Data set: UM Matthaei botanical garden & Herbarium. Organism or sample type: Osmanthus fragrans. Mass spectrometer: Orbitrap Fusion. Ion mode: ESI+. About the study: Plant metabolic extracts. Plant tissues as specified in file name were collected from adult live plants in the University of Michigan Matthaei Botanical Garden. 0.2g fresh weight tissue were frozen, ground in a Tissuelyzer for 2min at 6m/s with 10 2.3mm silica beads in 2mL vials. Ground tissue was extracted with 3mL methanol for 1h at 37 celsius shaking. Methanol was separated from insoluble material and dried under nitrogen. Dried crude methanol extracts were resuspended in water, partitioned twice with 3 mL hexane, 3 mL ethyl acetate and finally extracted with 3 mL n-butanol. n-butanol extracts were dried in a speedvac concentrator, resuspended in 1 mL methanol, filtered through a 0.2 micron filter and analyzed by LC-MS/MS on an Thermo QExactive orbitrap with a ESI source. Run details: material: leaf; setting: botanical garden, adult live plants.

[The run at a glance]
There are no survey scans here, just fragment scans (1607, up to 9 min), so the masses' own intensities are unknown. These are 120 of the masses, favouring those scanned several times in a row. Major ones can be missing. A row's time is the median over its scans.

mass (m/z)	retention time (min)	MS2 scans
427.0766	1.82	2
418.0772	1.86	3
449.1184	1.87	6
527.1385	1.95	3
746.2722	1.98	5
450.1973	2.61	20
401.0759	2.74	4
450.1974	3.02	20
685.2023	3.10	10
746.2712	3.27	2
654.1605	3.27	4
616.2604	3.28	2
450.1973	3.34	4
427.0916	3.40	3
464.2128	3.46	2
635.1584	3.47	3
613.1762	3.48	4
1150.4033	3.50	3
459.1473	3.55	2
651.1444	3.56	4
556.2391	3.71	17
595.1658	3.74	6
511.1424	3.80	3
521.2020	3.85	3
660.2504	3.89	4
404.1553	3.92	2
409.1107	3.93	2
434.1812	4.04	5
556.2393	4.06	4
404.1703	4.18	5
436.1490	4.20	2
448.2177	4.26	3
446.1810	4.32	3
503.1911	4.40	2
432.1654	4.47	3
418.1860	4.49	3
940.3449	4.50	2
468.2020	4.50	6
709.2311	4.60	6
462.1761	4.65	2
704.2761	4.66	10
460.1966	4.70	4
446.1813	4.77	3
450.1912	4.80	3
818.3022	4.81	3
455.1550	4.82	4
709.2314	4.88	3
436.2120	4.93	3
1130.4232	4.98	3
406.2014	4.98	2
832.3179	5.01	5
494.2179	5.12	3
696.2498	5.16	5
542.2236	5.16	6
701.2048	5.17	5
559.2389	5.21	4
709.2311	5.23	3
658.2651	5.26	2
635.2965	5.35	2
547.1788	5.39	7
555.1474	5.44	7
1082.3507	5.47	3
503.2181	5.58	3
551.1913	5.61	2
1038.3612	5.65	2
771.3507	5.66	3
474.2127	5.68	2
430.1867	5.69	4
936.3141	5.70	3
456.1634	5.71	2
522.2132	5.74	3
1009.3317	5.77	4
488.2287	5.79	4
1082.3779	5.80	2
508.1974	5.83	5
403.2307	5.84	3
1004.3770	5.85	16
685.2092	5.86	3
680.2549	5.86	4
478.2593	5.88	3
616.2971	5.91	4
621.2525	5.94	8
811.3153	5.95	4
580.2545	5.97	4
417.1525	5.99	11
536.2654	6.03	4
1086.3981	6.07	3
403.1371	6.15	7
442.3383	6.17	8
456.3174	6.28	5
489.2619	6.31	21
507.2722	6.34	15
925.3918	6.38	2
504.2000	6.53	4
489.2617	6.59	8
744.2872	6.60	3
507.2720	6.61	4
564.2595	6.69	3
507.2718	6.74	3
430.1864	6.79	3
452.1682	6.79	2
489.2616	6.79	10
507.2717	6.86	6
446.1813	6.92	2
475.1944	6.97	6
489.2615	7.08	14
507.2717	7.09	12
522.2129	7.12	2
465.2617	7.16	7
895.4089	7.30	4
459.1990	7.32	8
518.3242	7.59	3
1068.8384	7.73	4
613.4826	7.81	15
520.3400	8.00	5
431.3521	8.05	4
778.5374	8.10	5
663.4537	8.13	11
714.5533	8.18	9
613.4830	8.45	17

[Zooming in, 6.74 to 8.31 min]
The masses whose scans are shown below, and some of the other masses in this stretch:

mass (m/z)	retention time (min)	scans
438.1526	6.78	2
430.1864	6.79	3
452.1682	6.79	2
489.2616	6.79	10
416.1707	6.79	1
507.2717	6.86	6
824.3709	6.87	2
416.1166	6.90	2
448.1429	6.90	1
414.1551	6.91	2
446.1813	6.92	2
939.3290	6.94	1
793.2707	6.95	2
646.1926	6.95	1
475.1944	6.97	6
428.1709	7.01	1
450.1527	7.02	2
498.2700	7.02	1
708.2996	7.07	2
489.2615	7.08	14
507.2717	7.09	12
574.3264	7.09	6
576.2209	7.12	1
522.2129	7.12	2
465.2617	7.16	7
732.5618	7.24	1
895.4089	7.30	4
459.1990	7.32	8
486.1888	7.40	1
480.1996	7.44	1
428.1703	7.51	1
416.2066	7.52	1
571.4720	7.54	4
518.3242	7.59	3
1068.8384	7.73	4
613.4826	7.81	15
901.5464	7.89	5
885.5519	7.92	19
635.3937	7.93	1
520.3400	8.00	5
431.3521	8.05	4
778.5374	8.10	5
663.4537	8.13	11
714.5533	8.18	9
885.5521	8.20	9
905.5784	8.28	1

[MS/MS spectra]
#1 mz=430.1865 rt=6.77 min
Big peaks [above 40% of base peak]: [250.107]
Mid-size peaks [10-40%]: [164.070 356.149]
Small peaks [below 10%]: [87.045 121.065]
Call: Best ion formula, uncertain: C23H28NO7+. (p = 0.76). Likely class: Benzene and substituted derivatives.
Fragment ions: 356.149 = C20H22NO5+ (loss of C3H6O2); 250.107 = C13H16NO4+; 164.070 = C9H10NO2+; 121.065 = C8H9O+; 87.045 = C4H7O2+

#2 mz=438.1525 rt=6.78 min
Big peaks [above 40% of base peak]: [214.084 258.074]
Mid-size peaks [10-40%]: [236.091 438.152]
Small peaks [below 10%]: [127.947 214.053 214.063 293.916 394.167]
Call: Ion formula C22H25NNaO7+; adduct and structure open. This ion alone may not settle the call. (p = 0.97).
Fragment ions: 438.152 = C22H25NNaO7+ (precursor); 258.074 = C12H13NNaO4+; 236.091 = C12H14NO4+; 214.084 = C11H13NNaO2+

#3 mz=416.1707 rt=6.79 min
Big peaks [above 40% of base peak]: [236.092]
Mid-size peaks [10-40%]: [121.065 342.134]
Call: Ion C22H26NO7+, likely [M+H]+ of C22H25NO7; structure open. (p = 0.71).
Fragment ions: 342.134 = C19H20NO5+ (loss of C3H6O2); 236.092 = C12H14NO4+; 121.065 = C8H9O+

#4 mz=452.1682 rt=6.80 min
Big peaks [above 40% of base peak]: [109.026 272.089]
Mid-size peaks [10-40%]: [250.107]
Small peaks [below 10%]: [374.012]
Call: Best ion formula, uncertain: C23H27NNaO7+. (p = 0.74). Likely class: Benzene and substituted derivatives. This ion alone may not settle the call.
Fragment ions: 272.089 = C13H15NNaO4+; 250.107 = C13H16NO4+; 109.026 = C4H6NaO2+

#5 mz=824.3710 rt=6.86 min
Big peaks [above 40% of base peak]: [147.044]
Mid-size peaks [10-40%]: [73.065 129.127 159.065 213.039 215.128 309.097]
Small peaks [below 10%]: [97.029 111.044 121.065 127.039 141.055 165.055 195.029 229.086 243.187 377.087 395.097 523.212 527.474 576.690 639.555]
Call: Low-mass fragments fit 159.065 C7H11O4+, 141.055 C7H9O3+, 129.127 C8H17O+, 127.039 C6H7O3+, 111.044 C6H7O2+, 73.065 C4H9O+.

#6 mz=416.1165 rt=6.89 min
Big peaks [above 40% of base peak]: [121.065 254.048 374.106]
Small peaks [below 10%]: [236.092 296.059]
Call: Formula candidates: C21H22NO6S+ 0.82; C24H19ClN3O2+ 0.18. Top candidate: [M+H]+ of C21H21NO6S. Assuming C21H22NO6S+: fragments: 374.106 C19H20NO5S+, 296.059 C13H14NO5S+, 254.048 C11H12NO4S+, 121.065 C8H9O+. Mass differences fit C2H2O to 374.106.

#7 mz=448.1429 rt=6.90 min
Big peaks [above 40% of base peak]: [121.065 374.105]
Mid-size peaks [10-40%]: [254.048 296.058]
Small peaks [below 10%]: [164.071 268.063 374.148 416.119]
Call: Formula candidates: C22H26NO7S+ 0.58. Assuming C22H26NO7S+: fragment formulas: 374.105 C19H20NO5S+, 296.058 C13H14NO5S+, 268.063 C12H14NO4S+, 254.048 C11H12NO4S+, 121.065 C8H9O+.

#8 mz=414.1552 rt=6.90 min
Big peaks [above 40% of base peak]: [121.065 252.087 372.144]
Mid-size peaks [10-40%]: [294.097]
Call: Best ion formula, uncertain: C22H24NO7+. (p = 0.78).
Fragment ions: 372.144 = C20H22NO6+ (loss of C2H2O); 294.097 = C14H16NO6+; 252.087 = C12H14NO5+; 121.065 = C8H9O+

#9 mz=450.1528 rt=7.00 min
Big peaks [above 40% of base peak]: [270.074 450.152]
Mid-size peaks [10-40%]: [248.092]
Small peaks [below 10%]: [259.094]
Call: Ion formula C23H25NNaO7+; adduct and structure open. This ion alone may not settle the call. (p = 0.96).
Fragment ions: 450.152 = C23H25NNaO7+ (precursor); 270.074 = C13H13NNaO4+; 248.092 = C13H14NO4+

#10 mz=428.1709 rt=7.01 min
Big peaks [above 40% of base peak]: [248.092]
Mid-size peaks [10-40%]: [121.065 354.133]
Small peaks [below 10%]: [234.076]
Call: Ion formula C23H26NO7+; adduct and structure open. (p = 0.98).
Fragment ions: 354.133 = C20H20NO5+ (loss of C3H6O2); 248.092 = C13H14NO4+; 121.065 = C8H9O+

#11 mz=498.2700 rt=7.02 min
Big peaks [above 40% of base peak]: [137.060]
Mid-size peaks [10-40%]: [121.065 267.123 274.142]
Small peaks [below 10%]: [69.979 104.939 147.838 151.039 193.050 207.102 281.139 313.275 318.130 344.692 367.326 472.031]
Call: Formula candidates: C25H40NO9+ 0.71. Assuming C25H40NO9+: peaks explained: 281.139 C15H21O5+, 267.123 C14H19O5+, 207.102 C12H15O3+, 193.050 C10H9O4+, 151.039 C8H7O3+, 137.060 C8H9O2+, 121.065 C8H9O+.

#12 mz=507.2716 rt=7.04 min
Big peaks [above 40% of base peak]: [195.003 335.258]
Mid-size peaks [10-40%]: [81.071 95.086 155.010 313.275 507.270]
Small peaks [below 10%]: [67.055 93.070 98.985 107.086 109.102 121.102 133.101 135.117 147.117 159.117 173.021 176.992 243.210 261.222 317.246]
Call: Likely the lipid LPG 18:3 (C24H43O9P, [M+H]+). (p = 0.79).
Fragment ions: 507.270 = C24H44O9P+ (precursor); 335.258 = C21H35O3+; 313.275 = C19H37O3+; 261.222 = C18H29O+; 243.210 = C18H27+; 173.021 = C3H10O6P+; 159.117 = C12H15+; 155.010 = C3H8O5P+; 147.117 = C11H15+; 135.117 = C10H15+; 133.101 = C10H13+; 121.102 = C9H13+; 109.102 = C8H13+; 107.086 = C8H11+; 98.985 = H4O4P+; 95.086 = C7H11+; 93.070 = C7H9+; 81.071 = C6H9+; 67.055 = C5H7+

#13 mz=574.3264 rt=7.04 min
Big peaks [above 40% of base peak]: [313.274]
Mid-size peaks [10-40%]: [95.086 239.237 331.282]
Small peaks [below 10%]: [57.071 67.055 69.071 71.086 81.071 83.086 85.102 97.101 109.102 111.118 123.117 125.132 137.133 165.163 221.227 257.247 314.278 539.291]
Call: Tentatively the lipid SQMG 16:0 (C25H48O11S, [M+NH4]+). (p = 0.58).
Fragment ions: 313.274 = C19H37O3+; 257.247 = C16H33O2+; 239.237 = C16H31O+; 221.227 = C16H29+; 137.133 = C10H17+; 123.117 = C9H15+; 109.102 = C8H13+; 95.086 = C7H11+; 85.102 = C6H13+; 83.086 = C6H11+; 81.071 = C6H9+; 71.086 = C5H11+; 69.071 = C5H9+; 57.071 = C4H9+

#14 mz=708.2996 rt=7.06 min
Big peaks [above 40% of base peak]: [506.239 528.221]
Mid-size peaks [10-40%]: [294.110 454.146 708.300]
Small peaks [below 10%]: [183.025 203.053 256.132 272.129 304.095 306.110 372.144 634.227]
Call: Formula candidates: C36H47NNaO12+ 0.10.

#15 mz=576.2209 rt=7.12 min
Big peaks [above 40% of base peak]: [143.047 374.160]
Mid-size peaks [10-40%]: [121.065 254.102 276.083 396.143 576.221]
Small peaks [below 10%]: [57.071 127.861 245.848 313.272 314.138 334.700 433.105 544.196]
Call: Formula candidates: C30H35NNaO9+ 0.44. Low-mass fragments fit 121.065 C8H9O+.

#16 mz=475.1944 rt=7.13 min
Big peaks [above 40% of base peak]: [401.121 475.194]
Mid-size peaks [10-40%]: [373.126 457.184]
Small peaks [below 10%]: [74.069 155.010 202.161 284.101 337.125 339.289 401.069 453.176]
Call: Best ion formula, uncertain: C23H32NaO9+. (p = 0.79).
Fragment ions: 475.194 = C23H32NaO9+ (precursor); 457.184 = C23H30NaO8+ (loss of H2O); 401.121 = C19H22NaO8+ (loss of C4H10O); 373.126 = C18H22NaO7+; 337.125 = C15H22NaO7+

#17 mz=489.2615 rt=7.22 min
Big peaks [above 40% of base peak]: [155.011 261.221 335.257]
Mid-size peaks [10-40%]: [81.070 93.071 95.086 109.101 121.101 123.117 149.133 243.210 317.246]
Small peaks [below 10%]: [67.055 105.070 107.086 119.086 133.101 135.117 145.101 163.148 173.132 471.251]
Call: Elutes with scan 12, and together they fit one molecule, C24H43O9P, as [M+H]+ there and [M+H-H2O]+ here. The ion is then C24H42O8P+.
Fragment ions: 471.251 = C24H40O7P+ (loss of H2O); 335.257 = C21H35O3+; 261.221 = C18H29O+; 243.210 = C18H27+; 173.132 = C13H17+; 163.148 = C12H19+; 155.011 = C3H8O5P+; 149.133 = C11H17+; 145.101 = C11H13+; 135.117 = C10H15+; 133.101 = C10H13+; 123.117 = C9H15+; 121.101 = C9H13+; 119.086 = C9H11+; 109.101 = C8H13+; 107.086 = C8H11+; 105.070 = C8H9+; 95.086 = C7H11+; 93.071 = C7H9+; 81.070 = C6H9+; 67.055 = C5H7+

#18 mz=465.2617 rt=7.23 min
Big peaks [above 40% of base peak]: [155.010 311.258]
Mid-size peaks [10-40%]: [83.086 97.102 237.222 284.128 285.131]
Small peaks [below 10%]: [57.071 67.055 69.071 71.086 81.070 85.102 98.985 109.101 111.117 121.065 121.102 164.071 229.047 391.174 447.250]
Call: Tentatively the lipid LPG 16:1 (C22H43O9P, [M+H-H2O]+). (p = 0.59).
Fragment ions: 447.250 = C22H40O7P+ (loss of H2O); 311.258 = C19H35O3+; 237.222 = C16H29O+; 155.010 = C3H8O5P+; 121.065 = C8H9O+; 111.117 = C8H15+; 109.101 = C8H13+; 98.985 = H4O4P+; 97.102 = C7H13+; 83.086 = C6H11+; 71.086 = C5H11+; 69.071 = C5H9+; 57.071 = C4H9+

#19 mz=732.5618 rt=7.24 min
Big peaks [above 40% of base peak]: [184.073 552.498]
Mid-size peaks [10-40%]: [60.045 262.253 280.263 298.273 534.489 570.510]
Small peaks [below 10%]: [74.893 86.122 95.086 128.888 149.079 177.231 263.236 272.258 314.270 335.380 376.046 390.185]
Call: Mass differences fit C6H10O5 to 570.510, C6H12O6 to 552.498.

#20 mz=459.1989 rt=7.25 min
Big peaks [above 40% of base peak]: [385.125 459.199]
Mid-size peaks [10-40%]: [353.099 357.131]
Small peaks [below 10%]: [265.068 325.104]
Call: Best ion formula, uncertain: C23H32NaO8+. (p = 0.89).
Fragment ions: 459.199 = C23H32NaO8+ (precursor); 385.125 = C19H22NaO7+ (loss of C4H10O); 357.131 = C18H22NaO6+

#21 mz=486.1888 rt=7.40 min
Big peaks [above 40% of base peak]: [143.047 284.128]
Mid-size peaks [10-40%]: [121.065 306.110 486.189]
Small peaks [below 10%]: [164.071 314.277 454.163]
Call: Best ion formula, uncertain: C27H29NNaO6+. This ion alone may not settle the call. (p = 0.88).
Fragment ions: 486.189 = C27H29NNaO6+ (precursor); 454.163 = C26H25NNaO5+ (loss of CH4O); 306.110 = C17H17NNaO3+; 284.128 = C17H18NO3+; 164.071 = C9H10NO2+; 143.047 = C8H8NaO+; 121.065 = C8H9O+

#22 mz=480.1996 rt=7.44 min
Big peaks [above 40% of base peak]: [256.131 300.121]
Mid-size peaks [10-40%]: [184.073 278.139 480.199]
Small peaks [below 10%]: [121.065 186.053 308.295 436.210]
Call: Formula candidates: C25H31NNaO7+ 0.50; C20H35NO10P+ 0.44. Top candidate: [M+Na]+ of C25H31NO7. Assuming C25H31NNaO7+: fragments: 300.121 C15H19NNaO4+, 278.139 C15H20NO4+, 256.131 C14H19NNaO2+, 186.053 C9H9NNaO2+.

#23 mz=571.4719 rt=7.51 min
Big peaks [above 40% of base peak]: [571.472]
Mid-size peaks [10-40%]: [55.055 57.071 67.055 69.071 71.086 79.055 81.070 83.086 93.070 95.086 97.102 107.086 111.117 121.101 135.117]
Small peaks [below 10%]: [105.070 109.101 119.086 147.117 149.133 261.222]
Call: Best ion formula, uncertain: C37H63O4+.
Fragment ions: 571.472 = C37H63O4+ (precursor); 261.222 = C18H29O+; 149.133 = C11H17+; 147.117 = C11H15+; 135.117 = C10H15+; 121.101 = C9H13+; 119.086 = C9H11+; 111.117 = C8H15+; 109.101 = C8H13+; 107.086 = C8H11+; 105.070 = C8H9+; 97.102 = C7H13+; 95.086 = C7H11+; 93.070 = C7H9+; 83.086 = C6H11+; 81.070 = C6H9+; 79.055 = C6H7+; 71.086 = C5H11+; 69.071 = C5H9+; 67.055 = C5H7+; 57.071 = C4H9+; 55.055 = C4H7+

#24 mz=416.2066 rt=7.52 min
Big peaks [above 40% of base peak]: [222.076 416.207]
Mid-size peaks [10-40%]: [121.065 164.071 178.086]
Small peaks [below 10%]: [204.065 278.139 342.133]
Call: Best ion formula, uncertain: C23H30NO6+. (p = 0.84).
Fragment ions: 416.207 = C23H30NO6+ (precursor); 222.076 = C11H12NO4+; 204.065 = C11H10NO3+; 178.086 = C10H12NO2+; 164.071 = C9H10NO2+; 121.065 = C8H9O+

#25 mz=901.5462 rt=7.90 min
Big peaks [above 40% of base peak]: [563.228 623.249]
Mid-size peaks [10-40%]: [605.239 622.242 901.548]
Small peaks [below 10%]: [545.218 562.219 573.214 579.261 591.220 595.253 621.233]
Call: [M+H]+ of C55H72N4O7; a weak lead is C=CC1=C(C)C2=NC1=CC1=NC(=C(CC)C1=CO)C=c1[nH]c3c(c1C)C(=O)C(O)(C(=O)OC)C=3C1=NC(=C2)C(C)C1CCC(=O)OCC=C(C)CCCC(C)CCCC(C)CCCC(C)C or something close to it. (p = 0.51).
Fragment ions: 901.548 = C55H73N4O7+ (precursor); 623.249 = C35H35N4O7+; 622.242 = C35H34N4O7+•; 605.239 = C35H33N4O6+; 563.228 = C33H31N4O5+; 545.218 = C33H29N4O4+

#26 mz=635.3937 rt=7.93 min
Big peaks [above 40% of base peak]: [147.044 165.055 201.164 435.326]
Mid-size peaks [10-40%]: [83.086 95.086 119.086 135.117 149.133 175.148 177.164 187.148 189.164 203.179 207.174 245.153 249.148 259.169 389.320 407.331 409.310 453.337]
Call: Ion C39H55O7+, likely [M+H]+ of C39H54O7; structure open. (p = 0.98).
Fragment ions: 453.337 = C30H45O3+; 435.326 = C30H43O2+; 409.310 = C28H41O2+; 407.331 = C29H43O+; 389.320 = C29H41+; 259.169 = C17H23O2+; 249.148 = C15H21O3+; 245.153 = C16H21O2+; 207.174 = C14H23O+; 203.179 = C15H23+; 201.164 = C15H21+; 189.164 = C14H21+; 187.148 = C14H19+; 177.164 = C13H21+; 175.148 = C13H19+; 165.055 = C9H9O3+; 149.133 = C11H17+; 147.044 = C9H7O2+; 135.117 = C10H15+; 119.086 = C9H11+; 95.086 = C7H11+; 83.086 = C6H11+

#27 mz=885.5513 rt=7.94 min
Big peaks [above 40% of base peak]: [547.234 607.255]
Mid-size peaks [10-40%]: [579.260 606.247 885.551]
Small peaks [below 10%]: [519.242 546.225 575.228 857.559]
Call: [M+H]+ of C55H72N4O6; a weak lead is Pheophytin-b, C=Cc1c(C)c2cc3nc(c4c5[nH]c(cc6nc(cc1[nH]2)C(C=O)=C6CC)c(C)c5C(=O)C4C(=O)OC)C(CCC(=O)OCC=C(C)CCCC(C)CCCC(C)CCCC(C)C)C3C or something close to it. (p = 0.67). Likely class: Tetrapyrroles and derivatives.
Fragment ions: 885.551 = C55H73N4O6+ (precursor); 857.559 = C54H73N4O5+ (loss of CO); 607.255 = C35H35N4O6+; 606.247 = C35H34N4O6+•; 579.260 = C34H35N4O5+; 547.234 = C33H31N4O4+

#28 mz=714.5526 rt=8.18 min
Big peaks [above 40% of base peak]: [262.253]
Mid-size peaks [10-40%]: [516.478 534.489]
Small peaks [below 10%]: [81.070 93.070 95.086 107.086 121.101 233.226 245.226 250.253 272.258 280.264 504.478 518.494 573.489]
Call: Tentatively the lipid HexCer 34:2;O3 (C40H75NO9, [M+H]+). (p = 0.63).
Fragment ions: 573.489 = C37H65O4+; 534.489 = C34H64NO3+; 518.494 = C34H64NO2+; 516.478 = C34H62NO2+; 280.264 = C18H34NO+; 272.258 = C16H34NO2+; 262.253 = C18H32N+; 250.253 = C17H32N+; 245.226 = C18H29+; 233.226 = C17H29+

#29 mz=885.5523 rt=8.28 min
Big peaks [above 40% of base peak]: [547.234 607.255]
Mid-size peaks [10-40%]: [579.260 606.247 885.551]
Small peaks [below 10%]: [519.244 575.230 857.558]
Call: [M+H]+ of C55H72N4O6; a weak lead is Pheophytin-b, C=Cc1c(C)c2cc3nc(c4c5[nH]c(cc6nc(cc1[nH]2)C(C=O)=C6CC)c(C)c5C(=O)C4C(=O)OC)C(CCC(=O)OCC=C(C)CCCC(C)CCCC(C)CCCC(C)C)C3C or something close to it. (p = 0.67). Likely class: Tetrapyrroles and derivatives.
Fragment ions: 885.551 = C55H73N4O6+ (precursor); 857.558 = C54H73N4O5+ (loss of CO); 607.255 = C35H35N4O6+; 606.247 = C35H34N4O6+•; 579.260 = C34H35N4O5+; 547.234 = C33H31N4O4+

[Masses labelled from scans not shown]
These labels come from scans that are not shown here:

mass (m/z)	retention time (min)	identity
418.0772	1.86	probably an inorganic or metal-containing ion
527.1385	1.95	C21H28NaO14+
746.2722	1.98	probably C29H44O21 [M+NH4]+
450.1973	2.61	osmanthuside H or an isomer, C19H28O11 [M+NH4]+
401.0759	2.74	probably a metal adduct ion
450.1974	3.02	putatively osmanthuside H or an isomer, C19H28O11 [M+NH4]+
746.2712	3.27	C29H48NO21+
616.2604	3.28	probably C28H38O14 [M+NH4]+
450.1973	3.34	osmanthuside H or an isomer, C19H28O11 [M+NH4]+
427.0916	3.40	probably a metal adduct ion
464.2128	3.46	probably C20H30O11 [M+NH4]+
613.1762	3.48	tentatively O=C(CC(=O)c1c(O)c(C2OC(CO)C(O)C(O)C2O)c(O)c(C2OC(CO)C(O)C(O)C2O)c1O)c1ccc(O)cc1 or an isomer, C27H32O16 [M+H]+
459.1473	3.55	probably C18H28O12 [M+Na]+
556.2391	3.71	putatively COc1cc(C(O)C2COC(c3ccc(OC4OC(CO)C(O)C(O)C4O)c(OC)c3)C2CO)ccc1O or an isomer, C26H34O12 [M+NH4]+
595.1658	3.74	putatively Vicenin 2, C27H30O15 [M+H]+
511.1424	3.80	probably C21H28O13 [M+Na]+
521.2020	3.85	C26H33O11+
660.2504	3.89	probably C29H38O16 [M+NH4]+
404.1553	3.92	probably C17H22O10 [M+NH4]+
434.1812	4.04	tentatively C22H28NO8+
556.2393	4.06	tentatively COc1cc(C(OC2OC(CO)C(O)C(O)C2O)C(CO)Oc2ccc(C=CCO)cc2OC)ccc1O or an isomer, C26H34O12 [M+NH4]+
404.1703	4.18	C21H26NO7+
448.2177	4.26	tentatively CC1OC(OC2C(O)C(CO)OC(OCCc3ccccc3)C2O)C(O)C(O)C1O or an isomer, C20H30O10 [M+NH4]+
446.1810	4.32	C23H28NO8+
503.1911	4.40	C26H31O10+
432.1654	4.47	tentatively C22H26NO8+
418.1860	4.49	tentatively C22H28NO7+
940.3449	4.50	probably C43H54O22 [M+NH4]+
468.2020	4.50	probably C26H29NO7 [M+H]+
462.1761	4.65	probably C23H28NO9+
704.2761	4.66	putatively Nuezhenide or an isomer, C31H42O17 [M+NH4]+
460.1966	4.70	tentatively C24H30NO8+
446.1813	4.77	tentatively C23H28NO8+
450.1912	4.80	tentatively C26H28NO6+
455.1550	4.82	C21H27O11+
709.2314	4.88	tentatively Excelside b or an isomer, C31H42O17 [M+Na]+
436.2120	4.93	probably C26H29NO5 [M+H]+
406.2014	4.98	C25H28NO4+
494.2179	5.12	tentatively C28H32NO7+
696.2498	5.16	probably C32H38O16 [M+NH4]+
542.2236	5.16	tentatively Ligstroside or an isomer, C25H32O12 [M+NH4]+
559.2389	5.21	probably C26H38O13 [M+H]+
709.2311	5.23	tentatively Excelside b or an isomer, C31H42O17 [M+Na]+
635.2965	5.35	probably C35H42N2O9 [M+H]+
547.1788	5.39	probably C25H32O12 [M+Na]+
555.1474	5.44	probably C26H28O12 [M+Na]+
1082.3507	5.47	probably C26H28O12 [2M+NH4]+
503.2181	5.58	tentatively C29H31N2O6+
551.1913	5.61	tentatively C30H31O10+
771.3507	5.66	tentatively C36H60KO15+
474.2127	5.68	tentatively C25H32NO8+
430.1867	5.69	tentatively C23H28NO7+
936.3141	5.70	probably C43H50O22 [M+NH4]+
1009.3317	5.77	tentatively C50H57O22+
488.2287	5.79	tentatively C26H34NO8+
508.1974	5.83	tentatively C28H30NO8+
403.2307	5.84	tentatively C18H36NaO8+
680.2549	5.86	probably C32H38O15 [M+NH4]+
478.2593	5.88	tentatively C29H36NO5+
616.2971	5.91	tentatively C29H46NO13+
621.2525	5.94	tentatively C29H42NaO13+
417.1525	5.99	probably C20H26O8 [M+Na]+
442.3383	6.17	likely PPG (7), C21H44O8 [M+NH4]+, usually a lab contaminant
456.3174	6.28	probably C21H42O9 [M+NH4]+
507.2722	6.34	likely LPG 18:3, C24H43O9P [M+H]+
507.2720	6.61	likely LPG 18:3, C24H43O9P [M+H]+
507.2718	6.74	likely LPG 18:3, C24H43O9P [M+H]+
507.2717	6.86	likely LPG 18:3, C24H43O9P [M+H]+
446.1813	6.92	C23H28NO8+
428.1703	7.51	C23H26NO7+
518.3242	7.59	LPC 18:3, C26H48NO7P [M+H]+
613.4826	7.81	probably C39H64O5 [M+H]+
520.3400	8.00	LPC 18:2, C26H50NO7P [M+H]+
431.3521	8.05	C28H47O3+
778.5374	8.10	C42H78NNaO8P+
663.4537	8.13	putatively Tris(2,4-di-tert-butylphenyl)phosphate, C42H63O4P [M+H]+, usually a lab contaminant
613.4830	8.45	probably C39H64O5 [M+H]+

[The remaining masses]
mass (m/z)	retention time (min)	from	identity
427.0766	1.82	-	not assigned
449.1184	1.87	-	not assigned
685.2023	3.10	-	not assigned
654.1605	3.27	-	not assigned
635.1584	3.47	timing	probably [M+Na]+ of the molecule that gives 613.1762 (C27H32O16)
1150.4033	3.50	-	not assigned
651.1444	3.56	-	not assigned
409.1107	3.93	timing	probably [M+Na]+ of the molecule that gives 404.1553 (C17H22O10)
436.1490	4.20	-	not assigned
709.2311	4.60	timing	probably [M+Na]+ of the molecule that gives 704.2761 (putatively Nuezhenide or an isomer)
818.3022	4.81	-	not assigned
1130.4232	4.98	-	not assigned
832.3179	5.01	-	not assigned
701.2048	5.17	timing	probably [M+Na]+ of the molecule that gives 696.2498 (C32H38O16)
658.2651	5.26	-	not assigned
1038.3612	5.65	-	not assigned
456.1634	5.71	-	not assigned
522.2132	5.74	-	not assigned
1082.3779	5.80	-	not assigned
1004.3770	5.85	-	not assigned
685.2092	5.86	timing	probably [M+Na]+ of the molecule that gives 680.2549 (C32H38O15)
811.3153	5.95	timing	probably [2M+Na]+ of the molecule that gives 417.1525 (C20H26O8)
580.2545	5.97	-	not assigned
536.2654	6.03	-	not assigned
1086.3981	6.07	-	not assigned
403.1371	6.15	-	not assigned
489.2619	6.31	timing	probably [M+H-H2O]+ of the molecule that gives 507.2722 (likely LPG 18:3)
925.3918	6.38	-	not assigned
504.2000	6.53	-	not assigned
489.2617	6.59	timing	probably [M+H-H2O]+ of the molecule that gives 507.2720 (likely LPG 18:3)
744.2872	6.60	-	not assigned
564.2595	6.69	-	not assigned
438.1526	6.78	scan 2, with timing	probably [M+Na]+ of the molecule that gives 416.1707 (C22H25NO7)
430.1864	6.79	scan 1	tentatively C23H28NO7+
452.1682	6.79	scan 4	tentatively C23H27NNaO7+
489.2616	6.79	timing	probably [M+H-H2O]+ of the molecule that gives 507.2717 (likely LPG 18:3)
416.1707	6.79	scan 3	probably C22H25NO7 [M+H]+
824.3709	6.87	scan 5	not assigned
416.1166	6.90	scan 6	not assigned
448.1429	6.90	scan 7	not assigned
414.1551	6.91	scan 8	tentatively C22H24NO7+
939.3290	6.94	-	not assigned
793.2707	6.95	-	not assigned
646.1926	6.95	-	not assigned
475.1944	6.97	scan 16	tentatively C23H32NaO9+
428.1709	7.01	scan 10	C23H26NO7+
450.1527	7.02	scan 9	probably C23H25NNaO7+
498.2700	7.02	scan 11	not assigned
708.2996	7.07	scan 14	not assigned
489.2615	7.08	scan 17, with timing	probably [M+H-H2O]+ of the molecule that gives 507.2717 (likely LPG 18:3)
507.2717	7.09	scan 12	likely LPG 18:3, C24H43O9P [M+H]+
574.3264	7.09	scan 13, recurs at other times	tentatively SQMG 16:0, C25H48O11S [M+NH4]+ (perhaps background, or a peak's tail)
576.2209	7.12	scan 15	not assigned
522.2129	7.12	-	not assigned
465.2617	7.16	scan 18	tentatively LPG 16:1, C22H43O9P [M+H-H2O]+
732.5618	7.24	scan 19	not assigned
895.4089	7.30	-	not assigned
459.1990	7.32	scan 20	tentatively C23H32NaO8+
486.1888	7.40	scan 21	tentatively C27H29NNaO6+
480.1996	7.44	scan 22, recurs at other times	not assigned (perhaps background, or a peak's tail)
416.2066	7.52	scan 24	tentatively C23H30NO6+
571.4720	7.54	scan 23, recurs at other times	tentatively C37H63O4+ (perhaps background, or a peak's tail)
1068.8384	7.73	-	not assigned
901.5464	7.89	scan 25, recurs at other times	tentatively C=CC1=C(C)C2=NC1=CC1=NC(=C(CC)C1=CO)C=c1[nH]c3c(c1C)C(=O)C(O)(C(=O)OC)C=3C1=NC(=C2)C(C)C1CCC(=O)OCC=C(C)CCCC(C)CCCC(C)CCCC(C)C or an isomer, C55H72N4O7 [M+H]+ (perhaps background, or a peak's tail)
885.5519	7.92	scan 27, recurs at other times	tentatively Pheophytin-b or an isomer, C55H72N4O6 [M+H]+ (perhaps background, or a peak's tail)
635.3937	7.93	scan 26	probably C39H54O7 [M+H]+
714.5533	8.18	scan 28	tentatively HexCer 34:2;O3, C40H75NO9 [M+H]+
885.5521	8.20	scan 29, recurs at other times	tentatively Pheophytin-b or an isomer, C55H72N4O6 [M+H]+ (perhaps background, or a peak's tail)
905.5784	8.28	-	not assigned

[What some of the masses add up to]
- At 3.48 min, 2 masses probably come from one molecule, tentatively O=C(CC(=O)c1c(O)c(C2OC(CO)C(O)C(O)C2O)c(O)c(C2OC(CO)C(O)C(O)C2O)c1O)c1ccc(O)cc1 or an isomer (C27H32O16): 613.1762 [M+H]+ and 635.1584 [M+Na]+.
- At 3.92 min, 2 masses probably come from one molecule, C17H22O10: 404.1553 [M+NH4]+ and 409.1107 [M+Na]+.
- At 4.66 min, 2 masses probably come from one molecule, putatively Nuezhenide or an isomer (C31H42O17): 704.2761 [M+NH4]+ and 709.2311 [M+Na]+.
- At 5.16 min, 2 masses probably come from one molecule, C32H38O16: 696.2498 [M+NH4]+ and 701.2048 [M+Na]+.
- At 5.86 min, 2 masses probably come from one molecule, C32H38O15: 680.2549 [M+NH4]+ and 685.2092 [M+Na]+.
- At 5.99 min, 2 masses probably come from one molecule, C20H26O8: 417.1525 [M+Na]+ and 811.3153 [2M+Na]+.
- At 6.34 min, 2 masses probably come from one molecule, likely LPG 18:3 (C24H43O9P): 507.2722 [M+H]+ and 489.2619 [M+H-H2O]+.
- At 6.61 min, 2 masses probably come from one molecule, likely LPG 18:3 (C24H43O9P): 507.2720 [M+H]+ and 489.2617 [M+H-H2O]+.
- At 6.79 min, 2 masses probably come from one molecule, C22H25NO7: 416.1707 [M+H]+ and 438.1526 [M+Na]+.
- At 6.86 min, 2 masses probably come from one molecule, likely LPG 18:3 (C24H43O9P): 507.2717 [M+H]+ and 489.2616 [M+H-H2O]+.
- At 7.09 min, 2 masses probably come from one molecule, likely LPG 18:3 (C24H43O9P): 507.2717 [M+H]+ and 489.2615 [M+H-H2O]+.